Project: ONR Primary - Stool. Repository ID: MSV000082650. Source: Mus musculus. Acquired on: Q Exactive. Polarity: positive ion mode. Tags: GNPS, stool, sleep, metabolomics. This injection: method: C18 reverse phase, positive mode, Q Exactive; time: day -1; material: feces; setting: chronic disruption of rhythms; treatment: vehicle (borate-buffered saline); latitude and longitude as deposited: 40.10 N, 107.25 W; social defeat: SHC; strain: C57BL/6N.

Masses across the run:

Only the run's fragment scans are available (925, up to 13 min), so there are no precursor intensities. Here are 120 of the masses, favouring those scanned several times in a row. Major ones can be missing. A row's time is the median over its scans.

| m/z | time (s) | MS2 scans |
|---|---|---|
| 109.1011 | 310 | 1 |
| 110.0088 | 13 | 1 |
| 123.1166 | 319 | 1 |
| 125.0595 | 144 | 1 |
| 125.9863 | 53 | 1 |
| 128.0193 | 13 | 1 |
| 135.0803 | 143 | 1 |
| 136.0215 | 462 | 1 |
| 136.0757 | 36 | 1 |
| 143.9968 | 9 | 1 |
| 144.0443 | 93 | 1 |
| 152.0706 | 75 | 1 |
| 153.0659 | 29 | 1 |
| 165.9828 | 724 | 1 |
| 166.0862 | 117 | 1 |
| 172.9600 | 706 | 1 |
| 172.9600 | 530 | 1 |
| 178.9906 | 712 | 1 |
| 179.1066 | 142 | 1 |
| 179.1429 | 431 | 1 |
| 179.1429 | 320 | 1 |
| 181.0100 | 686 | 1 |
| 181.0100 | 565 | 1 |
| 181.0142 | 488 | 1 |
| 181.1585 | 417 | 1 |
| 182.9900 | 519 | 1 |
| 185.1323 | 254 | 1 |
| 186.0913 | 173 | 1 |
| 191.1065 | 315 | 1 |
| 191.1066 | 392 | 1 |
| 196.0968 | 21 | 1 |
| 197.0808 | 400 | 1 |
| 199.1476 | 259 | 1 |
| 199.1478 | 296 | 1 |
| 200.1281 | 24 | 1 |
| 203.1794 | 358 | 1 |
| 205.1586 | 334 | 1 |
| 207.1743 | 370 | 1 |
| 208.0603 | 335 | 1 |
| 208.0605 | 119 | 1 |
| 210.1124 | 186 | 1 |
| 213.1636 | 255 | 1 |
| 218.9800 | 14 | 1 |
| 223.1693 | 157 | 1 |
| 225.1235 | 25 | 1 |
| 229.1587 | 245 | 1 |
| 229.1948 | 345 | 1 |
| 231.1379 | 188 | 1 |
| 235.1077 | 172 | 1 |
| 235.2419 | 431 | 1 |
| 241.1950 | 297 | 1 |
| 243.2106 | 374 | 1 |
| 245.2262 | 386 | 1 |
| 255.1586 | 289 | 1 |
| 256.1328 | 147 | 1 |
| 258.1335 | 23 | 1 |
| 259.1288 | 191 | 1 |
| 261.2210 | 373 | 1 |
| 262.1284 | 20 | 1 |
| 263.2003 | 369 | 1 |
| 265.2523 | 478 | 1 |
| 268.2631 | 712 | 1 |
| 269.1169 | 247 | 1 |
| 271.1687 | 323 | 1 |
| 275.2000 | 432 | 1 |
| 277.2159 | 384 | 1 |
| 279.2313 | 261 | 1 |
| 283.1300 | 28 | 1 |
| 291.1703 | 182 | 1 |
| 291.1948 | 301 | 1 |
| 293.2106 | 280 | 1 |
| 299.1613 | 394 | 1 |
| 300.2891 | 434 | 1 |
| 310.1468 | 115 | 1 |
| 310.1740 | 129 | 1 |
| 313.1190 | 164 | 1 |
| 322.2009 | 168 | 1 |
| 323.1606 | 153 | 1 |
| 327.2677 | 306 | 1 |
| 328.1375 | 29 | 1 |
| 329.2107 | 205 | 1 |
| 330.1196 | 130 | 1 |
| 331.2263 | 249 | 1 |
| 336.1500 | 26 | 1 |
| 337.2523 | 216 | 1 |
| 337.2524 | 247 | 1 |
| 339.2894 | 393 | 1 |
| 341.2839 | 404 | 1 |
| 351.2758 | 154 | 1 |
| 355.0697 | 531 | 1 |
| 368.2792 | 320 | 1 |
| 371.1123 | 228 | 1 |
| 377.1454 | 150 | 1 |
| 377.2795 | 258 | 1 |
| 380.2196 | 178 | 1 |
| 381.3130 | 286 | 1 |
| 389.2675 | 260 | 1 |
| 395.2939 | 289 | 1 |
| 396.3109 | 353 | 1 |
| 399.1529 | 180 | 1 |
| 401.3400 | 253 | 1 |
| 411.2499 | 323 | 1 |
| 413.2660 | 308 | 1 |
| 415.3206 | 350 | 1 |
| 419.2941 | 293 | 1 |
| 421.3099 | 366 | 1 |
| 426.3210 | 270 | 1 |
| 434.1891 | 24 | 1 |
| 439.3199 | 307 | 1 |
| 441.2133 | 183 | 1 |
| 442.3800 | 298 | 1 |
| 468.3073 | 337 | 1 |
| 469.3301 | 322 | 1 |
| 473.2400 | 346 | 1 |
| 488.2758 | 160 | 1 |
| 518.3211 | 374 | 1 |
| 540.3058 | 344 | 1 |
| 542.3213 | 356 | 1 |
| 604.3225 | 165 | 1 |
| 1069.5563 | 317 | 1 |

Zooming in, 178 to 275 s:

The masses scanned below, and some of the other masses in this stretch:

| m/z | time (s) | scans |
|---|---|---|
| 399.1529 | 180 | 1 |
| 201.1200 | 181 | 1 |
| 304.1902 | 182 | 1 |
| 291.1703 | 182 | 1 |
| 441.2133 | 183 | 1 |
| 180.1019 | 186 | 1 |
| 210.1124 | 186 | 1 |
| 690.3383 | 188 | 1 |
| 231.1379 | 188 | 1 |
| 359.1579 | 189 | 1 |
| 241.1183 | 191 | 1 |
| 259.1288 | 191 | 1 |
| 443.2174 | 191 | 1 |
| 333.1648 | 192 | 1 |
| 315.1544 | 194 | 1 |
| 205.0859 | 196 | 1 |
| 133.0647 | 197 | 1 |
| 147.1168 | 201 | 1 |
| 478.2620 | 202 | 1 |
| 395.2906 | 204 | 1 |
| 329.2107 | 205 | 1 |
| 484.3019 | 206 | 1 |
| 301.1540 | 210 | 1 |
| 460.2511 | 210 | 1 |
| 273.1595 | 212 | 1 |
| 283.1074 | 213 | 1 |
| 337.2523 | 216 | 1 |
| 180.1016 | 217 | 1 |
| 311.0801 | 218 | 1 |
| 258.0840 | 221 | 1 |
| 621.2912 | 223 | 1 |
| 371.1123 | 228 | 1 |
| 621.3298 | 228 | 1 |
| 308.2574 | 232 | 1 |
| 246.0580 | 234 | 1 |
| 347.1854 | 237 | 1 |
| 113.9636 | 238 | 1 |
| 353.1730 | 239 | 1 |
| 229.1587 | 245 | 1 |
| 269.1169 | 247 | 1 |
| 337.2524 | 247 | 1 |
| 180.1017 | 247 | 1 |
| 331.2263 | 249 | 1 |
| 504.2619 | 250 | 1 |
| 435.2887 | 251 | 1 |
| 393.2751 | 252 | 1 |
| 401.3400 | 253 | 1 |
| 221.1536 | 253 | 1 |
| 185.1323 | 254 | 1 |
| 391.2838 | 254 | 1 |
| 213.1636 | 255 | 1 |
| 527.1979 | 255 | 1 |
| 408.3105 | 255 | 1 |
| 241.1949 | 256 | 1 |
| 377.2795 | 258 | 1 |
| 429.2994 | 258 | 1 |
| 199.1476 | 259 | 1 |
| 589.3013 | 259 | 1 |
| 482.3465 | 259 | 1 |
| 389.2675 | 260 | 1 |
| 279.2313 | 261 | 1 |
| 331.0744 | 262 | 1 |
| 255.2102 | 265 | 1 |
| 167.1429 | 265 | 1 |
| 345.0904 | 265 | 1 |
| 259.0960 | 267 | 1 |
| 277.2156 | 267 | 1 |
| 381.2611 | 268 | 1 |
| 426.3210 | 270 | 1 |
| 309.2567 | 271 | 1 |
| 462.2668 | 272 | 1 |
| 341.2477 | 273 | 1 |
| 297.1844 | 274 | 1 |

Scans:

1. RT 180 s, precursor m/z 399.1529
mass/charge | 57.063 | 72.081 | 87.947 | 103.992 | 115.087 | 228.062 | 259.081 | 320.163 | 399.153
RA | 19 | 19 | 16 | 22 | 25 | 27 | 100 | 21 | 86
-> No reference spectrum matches. No formula scored well. Low-mass fragments fit 115.087 C5H11N2O+, 72.081 C4H10N+.

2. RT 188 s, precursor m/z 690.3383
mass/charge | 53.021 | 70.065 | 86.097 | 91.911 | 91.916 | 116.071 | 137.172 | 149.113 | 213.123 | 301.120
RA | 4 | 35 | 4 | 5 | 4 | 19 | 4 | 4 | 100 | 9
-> The ion is C30H52N5O11S+. (p = 0.91)

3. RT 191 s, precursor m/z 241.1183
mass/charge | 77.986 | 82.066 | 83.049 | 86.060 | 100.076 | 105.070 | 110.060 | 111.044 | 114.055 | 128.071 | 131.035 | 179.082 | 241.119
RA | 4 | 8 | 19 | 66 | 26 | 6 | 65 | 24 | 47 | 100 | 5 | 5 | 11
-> Peaks explained: 128.071 C6H10NO2+, 110.060 C6H8NO+, 86.060 C4H8NO+. The ion is C11H17N2O4+. (p = 1.00)

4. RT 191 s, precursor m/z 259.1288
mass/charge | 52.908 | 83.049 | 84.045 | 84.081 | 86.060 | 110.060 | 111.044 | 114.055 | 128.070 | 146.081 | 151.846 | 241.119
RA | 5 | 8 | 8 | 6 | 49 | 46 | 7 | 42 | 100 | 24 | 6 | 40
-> Assigned ions: 241.119 C11H17N2O4+, 146.081 C6H12NO3+, 128.070 C6H10NO2+, 114.055 C5H8NO2+, 110.060 C6H8NO+, 86.060 C4H8NO+. The ion is C11H19N2O5+. (p = 1.00) Likely class: Carboxylic acids and derivatives.

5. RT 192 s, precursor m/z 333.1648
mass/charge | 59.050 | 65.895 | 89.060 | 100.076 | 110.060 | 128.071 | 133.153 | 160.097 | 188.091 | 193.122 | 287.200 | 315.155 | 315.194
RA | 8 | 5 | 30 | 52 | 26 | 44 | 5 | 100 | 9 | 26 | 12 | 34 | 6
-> Assigned ions: 315.155 C14H23N2O6+, 160.097 C7H14NO3+, 128.071 C6H10NO2+, 100.076 C5H10NO+. C14H25N2O7+; most likely C14H24N2O7 as [M+H]+. No structure assigned. (p = 0.94) Likely class: Carboxylic acids and derivatives.

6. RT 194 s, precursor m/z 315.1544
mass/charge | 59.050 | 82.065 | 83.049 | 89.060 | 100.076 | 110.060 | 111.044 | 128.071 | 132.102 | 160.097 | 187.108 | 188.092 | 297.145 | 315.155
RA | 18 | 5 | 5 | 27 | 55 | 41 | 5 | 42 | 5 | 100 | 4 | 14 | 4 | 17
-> Elutes with scan 5, and together they fit one molecule, C14H24N2O7, as [M+H]+ there and [M+H-H2O]+ here. The ion is then C14H23N2O6+.

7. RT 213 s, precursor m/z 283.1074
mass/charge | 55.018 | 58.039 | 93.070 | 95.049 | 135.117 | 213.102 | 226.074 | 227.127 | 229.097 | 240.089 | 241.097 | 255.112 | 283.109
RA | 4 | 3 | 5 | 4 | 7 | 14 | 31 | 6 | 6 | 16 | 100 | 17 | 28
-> Tentative composition C16H15N2O3+. This ion alone may not settle the call. (p = 0.89)

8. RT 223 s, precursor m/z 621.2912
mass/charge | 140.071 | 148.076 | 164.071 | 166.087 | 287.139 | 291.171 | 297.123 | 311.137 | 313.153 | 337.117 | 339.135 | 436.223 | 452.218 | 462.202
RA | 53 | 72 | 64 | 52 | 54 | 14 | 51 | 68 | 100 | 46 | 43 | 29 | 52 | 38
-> Peaks explained: 164.071 C9H10NO2+, 148.076 C9H10NO+. C33H41N4O8+; most likely C33H40N4O8 as [M+H]+. No structure assigned. (p = 0.95) Likely class: Tetrapyrroles and derivatives.

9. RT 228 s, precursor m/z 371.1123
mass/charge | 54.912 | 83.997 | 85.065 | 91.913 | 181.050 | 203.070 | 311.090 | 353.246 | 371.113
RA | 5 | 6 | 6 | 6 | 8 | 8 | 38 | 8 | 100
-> Fragments: 311.090 C18H15O5+, 203.070 C12H11O3+, 181.050 C9H9O4+, 85.065 C5H9O+. The ion is C20H19O7+. (p = 0.99)

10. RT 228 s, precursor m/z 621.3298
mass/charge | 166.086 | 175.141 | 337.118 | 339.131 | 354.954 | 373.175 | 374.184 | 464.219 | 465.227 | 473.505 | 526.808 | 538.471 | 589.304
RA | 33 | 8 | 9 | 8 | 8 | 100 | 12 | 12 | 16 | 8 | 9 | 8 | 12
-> Tentative composition C34H45N4O7+. A better scan would help confirm this. (p = 0.67)

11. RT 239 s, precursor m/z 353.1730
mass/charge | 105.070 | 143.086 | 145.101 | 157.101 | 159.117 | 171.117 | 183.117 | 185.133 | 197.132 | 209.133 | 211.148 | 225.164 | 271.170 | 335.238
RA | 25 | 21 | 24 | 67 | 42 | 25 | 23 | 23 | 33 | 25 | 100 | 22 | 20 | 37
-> Tentative composition C20H26NaO4+. This ion alone may not settle the call. (p = 0.65)

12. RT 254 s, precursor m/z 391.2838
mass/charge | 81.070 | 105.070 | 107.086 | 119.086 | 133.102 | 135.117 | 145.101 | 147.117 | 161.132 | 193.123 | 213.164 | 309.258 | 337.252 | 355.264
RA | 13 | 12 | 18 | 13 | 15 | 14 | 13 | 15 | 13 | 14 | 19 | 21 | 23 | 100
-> C24H39O4+; most likely C24H38O4 as [M+H]+. No structure assigned. (p = 0.80).
Ranked candidates for C24H38O4 [M+H]+: 3alpha,12beta-Dihydroxy-5beta-chol-9(11)-en-24-oic Acid, CC(CCC(=O)O)C1CCC2C3CCC4CC(O)CCC4(C)C3=CC(O)C12C: 0.15; 3beta-Hydroxy-11-oxo-5beta-cholan-24-oic Acid, CC(CCC(=O)O)C1CCC2C3CCC4CC(O)CCC4(C)C3C(=O)CC12C: 0.08; 3alpha,7beta-Dihydroxy-5beta-chol-22-en-24-oic Acid, CC(C=CC(=O)O)C1CCC2C3C(O)CC4CC(O)CCC4(C)C3CCC12C: 0.06; 7beta-Hydroxy-12-oxo-5beta-cholan-24-oic Acid, CC(CCC(=O)O)C1CCC2C3C(O)CC4CCCCC4(C)C3CC(=O)C12C: 0.05; 3beta,6beta-Dihydroxychol-4-en-24-oic Acid, CC(CCC(=O)O)C1CCC2C3CC(O)C4=CC(O)CCC4(C)C3CCC12C: 0.04; something else: 0.62

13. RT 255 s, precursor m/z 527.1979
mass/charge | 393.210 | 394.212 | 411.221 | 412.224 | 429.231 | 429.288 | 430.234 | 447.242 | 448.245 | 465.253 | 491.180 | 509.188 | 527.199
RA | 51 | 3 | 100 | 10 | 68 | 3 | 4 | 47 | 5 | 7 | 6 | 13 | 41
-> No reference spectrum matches. No formula scored well. Precursor loses H2O to 509.188, SO3 to 447.242.

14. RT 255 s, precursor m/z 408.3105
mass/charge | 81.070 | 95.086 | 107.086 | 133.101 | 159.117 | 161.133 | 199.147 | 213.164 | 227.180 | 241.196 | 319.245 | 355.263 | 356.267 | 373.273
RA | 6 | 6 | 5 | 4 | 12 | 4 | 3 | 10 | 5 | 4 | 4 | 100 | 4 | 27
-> Elutes with scan 12, and together they fit one molecule, C24H38O4, as [M+H]+ there and [M+NH4]+ here. Fragments: 373.273 C24H37O3+, 355.263 C24H35O2+. Tentatively 7alpha-hydroxy-3-oxo-5beta-cholan-24-oate, CC(CCC(=O)O)C1CCC2C3C(O)CC4CC(=O)CCC4(C)C3CCC12C or a related isomer (C24H38O4, [M+NH4]+). (p = 0.68) Likely class: Steroids and steroid derivatives.

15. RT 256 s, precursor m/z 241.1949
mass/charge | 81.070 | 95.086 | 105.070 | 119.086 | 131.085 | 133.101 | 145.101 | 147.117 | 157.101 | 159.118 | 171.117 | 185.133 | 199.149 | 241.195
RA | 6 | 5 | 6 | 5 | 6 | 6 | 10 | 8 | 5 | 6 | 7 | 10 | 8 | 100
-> C18H25+; most likely C18H28O2 as [M+H-2H2O]+. No structure assigned. (p = 0.81).
Ranked candidates: 19 norandrosterone, CC12CCC3C4CCC(O)CC4CCC3C1CCC2=O as [M+H-2H2O]+: 0.26; CC1=C2CCC3C4=C(CCC3C2CC1)CC(O)CC4 as [M+H-H2O]+: 0.08; CC12CCC3C4=C(CCCC4)CCC3C1CCC2=O as [M+H-H2O]+: 0.03; something else: 0.63

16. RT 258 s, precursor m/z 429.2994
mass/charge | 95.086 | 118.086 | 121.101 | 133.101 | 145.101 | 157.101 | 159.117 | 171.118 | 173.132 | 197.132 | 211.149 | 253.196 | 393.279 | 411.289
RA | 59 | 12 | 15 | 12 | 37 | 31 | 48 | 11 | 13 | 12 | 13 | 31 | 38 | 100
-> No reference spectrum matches. No formula scored well. Precursor loses H2O to 411.289, 2 H2O to 393.279. Low-mass fragments fit 159.117 C12H15+, 157.101 C12H13+, 145.101 C11H13+, 121.101 C9H13+, 95.086 C7H11+.

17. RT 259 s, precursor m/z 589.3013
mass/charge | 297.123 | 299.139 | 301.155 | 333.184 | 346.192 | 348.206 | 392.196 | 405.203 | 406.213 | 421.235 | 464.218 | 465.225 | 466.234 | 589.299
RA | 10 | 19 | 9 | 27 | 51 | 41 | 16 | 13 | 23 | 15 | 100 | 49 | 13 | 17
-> Assigned ions: 464.218 C26H30N3O5+, 348.206 C22H26N3O+, 346.192 C22H24N3O+. C33H41N4O6+; most likely C33H40N4O6 as [M+H]+. No structure assigned. (p = 0.84). Likely class: Tetrapyrroles and derivatives.
Ranked candidates for C33H40N4O6 [M+H]+: CC=C1C(=CC2=NC(=Cc3[nH]c(CC4NC(=O)C(CC)=C4C)c(C)c3CCC(=O)O)C(CCC(=O)O)=C2C)NC(=O)C1C (in silico): 0.10; something else: 0.90

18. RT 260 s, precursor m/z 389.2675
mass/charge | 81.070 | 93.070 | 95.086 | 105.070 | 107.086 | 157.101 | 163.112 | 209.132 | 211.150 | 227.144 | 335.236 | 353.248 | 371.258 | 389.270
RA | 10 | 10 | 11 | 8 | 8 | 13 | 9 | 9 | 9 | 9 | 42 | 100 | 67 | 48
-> Peaks explained: 371.258 C24H35O3+, 353.248 C24H33O2+, 335.236 C24H31O+. C24H37O4+; most likely C24H40O6 as [M+H-2H2O]+. No structure assigned. (p = 0.80). Likely class: Steroids and steroid derivatives.
Ranked candidates: 3beta,7alpha,12alpha-Trihydroxychol-5-en-24-oic Acid, CC(CCC(=O)O)C1CCC2C3C(O)C=C4CC(O)CCC4(C)C3CC(O)C12C as [M+H-H2O]+: 0.11; CC(CCC(=O)O)C1CCC2C3C(O)C(O)C4CC(O)CCC4(C)C3CC(O)C12C as [M+H-2H2O]+: 0.05; CC(CCC(=O)O)C1CCC2C3C(=O)C(O)C4CC(O)CCC4(C)C3CCC12C as [M+H-H2O]+: 0.04; something else: 0.80

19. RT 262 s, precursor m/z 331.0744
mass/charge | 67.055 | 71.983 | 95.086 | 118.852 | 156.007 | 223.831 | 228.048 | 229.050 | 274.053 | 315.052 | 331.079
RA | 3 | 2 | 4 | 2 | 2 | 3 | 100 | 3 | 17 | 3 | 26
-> Assigned product ions: 274.053 C14H12NO3S+, 228.048 C13H10NOS+. Tentative composition C16H15N2O4S+. (p = 0.70).
Ranked candidates for C16H14N2O4S [M+H]+: CC(C(=O)NCC(=O)O)c1ccc2oc(-c3cccs3)nc2c1 (in silico): 0.12; something else: 0.88

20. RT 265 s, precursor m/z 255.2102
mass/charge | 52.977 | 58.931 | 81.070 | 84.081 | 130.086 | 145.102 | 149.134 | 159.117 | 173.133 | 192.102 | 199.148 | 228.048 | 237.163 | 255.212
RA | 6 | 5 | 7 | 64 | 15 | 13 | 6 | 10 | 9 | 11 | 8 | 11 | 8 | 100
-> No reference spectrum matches. No formula scored well. Precursor loses C4H8 to 199.148. Low-mass fragments fit 173.133 C13H17+, 159.117 C12H15+, 145.102 C11H13+, 81.070 C6H9+.

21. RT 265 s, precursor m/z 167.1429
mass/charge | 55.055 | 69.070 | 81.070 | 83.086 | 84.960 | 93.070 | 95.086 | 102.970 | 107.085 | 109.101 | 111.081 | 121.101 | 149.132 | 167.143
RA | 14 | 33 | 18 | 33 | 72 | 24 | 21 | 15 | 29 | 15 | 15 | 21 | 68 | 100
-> The ion is C11H19O+. (p = 1.00)

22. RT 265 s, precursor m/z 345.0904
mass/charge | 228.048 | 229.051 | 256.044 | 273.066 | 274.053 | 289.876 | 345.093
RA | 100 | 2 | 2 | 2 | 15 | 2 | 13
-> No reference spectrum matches. Ranked ion formulas (unconfirmed): C17H17N2O4S+ 0.53. The first would be C17H16N2O4S as [M+H]+. Under C17H17N2O4S+: peaks explained: 274.053 C14H12NO3S+, 228.048 C13H10NOS+.

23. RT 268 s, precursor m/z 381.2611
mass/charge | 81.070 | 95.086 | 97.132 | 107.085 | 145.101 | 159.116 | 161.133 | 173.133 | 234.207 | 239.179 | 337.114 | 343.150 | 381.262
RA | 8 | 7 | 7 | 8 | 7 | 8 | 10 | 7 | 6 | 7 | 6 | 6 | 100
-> Tentative composition C20H38NaO5+. A better scan would help confirm this. (p = 0.70)

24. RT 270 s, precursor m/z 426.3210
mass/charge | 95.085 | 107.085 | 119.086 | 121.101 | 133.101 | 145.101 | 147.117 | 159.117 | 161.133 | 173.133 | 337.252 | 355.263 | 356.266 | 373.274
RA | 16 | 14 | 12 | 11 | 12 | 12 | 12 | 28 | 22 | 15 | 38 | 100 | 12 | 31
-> Likely Muricholic acid, CC(CCC(=O)O)C1CCC2C3C(O)C(O)C4CC(O)CCC4(C)C3CCC12C (C24H40O5, [M+NH4]+). (p = 0.73). Likely class: Steroids and steroid derivatives.
Ranked candidates for C24H40O5 [M+NH4]+: Muricholic acid, CC(CCC(=O)O)C1CCC2C3C(O)C(O)C4CC(O)CCC4(C)C3CCC12C: 0.73; CC(CCC(=O)O)C1CCC2C3C(O)CC4CC(O)CCC4(C)C3C(O)CC12C: 0.05; something else: 0.22

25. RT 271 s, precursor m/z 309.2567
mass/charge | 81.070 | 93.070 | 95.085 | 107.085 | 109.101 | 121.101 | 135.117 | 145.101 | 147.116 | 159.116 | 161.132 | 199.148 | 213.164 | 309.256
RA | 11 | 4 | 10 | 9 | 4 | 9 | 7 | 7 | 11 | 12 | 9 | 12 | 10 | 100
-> Tentative composition C23H33+. This ion alone may not settle the call. (p = 0.88)

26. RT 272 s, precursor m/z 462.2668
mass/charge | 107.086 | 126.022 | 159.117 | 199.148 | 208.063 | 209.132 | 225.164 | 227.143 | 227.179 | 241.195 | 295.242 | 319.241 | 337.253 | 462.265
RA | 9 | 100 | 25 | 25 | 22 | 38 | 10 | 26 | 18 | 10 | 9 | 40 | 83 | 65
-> Tentative composition C26H40NO4S+. (p = 0.64)

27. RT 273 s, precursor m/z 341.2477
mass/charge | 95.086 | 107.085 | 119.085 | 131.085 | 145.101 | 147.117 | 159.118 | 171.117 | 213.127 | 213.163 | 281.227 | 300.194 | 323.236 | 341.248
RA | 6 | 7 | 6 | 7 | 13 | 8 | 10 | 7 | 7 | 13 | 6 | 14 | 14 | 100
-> The ion is C23H33O2+. (p = 0.96).
Ranked candidates for C23H36O4 [M+H-2H2O]+: CC(CC(=O)O)C1CCC2C3CCC4CC(O)CCC4(C)C3CC(=O)C12C: 0.22; Nor-3k, 7a-COOH, CC(CC(=O)O)C1CCC2C3C(O)CC4CC(=O)CCC4(C)C3CCC12C: 0.20; CC12CCC(O)CC1CCC1C2CC(=O)C2(C)C(CCCC(=O)O)CCC12: 0.06; something else: 0.52

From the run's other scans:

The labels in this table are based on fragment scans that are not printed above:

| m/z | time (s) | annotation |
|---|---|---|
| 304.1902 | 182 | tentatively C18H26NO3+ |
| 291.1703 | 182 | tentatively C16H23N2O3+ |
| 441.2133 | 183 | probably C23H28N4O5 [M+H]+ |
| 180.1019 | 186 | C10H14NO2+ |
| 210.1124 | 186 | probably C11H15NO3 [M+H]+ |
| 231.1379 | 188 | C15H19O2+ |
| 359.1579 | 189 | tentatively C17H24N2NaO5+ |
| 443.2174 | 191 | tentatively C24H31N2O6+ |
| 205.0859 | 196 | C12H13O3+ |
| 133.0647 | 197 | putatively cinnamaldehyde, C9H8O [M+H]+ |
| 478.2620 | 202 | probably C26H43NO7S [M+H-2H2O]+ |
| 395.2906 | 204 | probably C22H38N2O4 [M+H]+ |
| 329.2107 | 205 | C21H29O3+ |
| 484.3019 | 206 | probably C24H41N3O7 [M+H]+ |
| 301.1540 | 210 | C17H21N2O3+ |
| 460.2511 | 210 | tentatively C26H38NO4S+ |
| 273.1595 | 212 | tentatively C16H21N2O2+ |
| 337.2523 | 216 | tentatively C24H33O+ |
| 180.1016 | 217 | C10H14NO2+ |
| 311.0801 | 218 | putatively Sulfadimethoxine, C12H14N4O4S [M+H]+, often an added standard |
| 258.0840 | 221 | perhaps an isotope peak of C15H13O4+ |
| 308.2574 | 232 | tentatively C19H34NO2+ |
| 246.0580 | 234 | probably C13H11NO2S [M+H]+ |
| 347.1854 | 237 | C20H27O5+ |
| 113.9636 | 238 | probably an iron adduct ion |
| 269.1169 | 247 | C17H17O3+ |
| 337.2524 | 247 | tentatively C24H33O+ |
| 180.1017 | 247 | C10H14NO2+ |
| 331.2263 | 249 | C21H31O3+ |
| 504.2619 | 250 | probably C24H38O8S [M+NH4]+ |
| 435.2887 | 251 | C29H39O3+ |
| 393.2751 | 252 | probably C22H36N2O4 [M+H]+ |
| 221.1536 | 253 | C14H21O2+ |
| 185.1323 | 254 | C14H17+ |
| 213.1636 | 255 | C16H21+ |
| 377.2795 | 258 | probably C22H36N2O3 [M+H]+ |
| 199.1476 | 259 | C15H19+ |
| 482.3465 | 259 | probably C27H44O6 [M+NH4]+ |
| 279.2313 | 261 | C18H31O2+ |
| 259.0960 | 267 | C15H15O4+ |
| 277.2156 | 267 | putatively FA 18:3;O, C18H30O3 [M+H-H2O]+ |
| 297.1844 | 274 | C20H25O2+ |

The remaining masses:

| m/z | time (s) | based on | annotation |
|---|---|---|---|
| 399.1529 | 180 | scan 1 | unknown |
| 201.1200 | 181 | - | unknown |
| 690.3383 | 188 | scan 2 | C30H52N5O11S+ |
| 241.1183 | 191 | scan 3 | C11H17N2O4+ |
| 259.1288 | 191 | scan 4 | C11H19N2O5+ |
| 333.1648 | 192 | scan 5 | probably C14H24N2O7 [M+H]+ |
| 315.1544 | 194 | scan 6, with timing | probably [M+H-H2O]+ of the molecule that gives 333.1648 (C14H24N2O7) |
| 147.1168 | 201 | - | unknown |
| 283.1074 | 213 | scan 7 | tentatively C16H15N2O3+ |
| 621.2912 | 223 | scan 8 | probably C33H40N4O8 [M+H]+ |
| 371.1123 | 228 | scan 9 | C20H19O7+ |
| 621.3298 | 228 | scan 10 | tentatively C34H45N4O7+ |
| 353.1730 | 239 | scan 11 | tentatively C20H26NaO4+ |
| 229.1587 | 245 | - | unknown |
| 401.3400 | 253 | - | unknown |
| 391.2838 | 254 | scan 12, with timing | probably [M+H]+ of the molecule that gives 408.3105 (tentatively 7alpha-hydroxy-3-oxo-5beta-cholan-24-oate or an isomer) |
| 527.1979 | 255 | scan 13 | unknown |
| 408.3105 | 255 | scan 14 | tentatively 7alpha-hydroxy-3-oxo-5beta-cholan-24-oate or an isomer, C24H38O4 [M+NH4]+ |
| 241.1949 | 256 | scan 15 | probably C18H28O2 [M+H-2H2O]+ |
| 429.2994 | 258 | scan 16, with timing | probably [M+H-2H2O]+ of the molecule that gives 482.3465 (C27H44O6) |
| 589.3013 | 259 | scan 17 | probably C33H40N4O6 [M+H]+ |
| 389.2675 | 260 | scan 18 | probably C24H40O6 [M+H-2H2O]+ |
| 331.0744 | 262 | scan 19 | tentatively C16H15N2O4S+ |
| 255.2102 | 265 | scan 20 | unknown |
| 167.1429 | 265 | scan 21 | C11H19O+ |
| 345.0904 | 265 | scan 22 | unknown |
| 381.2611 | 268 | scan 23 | tentatively C20H38NaO5+ |
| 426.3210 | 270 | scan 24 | likely Muricholic acid, C24H40O5 [M+NH4]+ |
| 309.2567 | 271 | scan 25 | tentatively C23H33+ |
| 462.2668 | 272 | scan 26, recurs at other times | tentatively C26H40NO4S+ (perhaps background, or a peak's tail) |
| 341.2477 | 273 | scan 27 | C23H33O2+ |

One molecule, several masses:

- At 192 s, 2 masses probably come from one molecule, C14H24N2O7: 333.1648 [M+H]+ and 315.1544 [M+H-H2O]+.
- At 255 s, 2 masses probably come from one molecule, tentatively 7alpha-hydroxy-3-oxo-5beta-cholan-24-oate or an isomer (C24H38O4): 408.3105 [M+NH4]+ and 391.2838 [M+H]+.
- At 259 s, 2 masses probably come from one molecule, C27H44O6: 482.3465 [M+NH4]+ and 429.2994 [M+H-2H2O]+.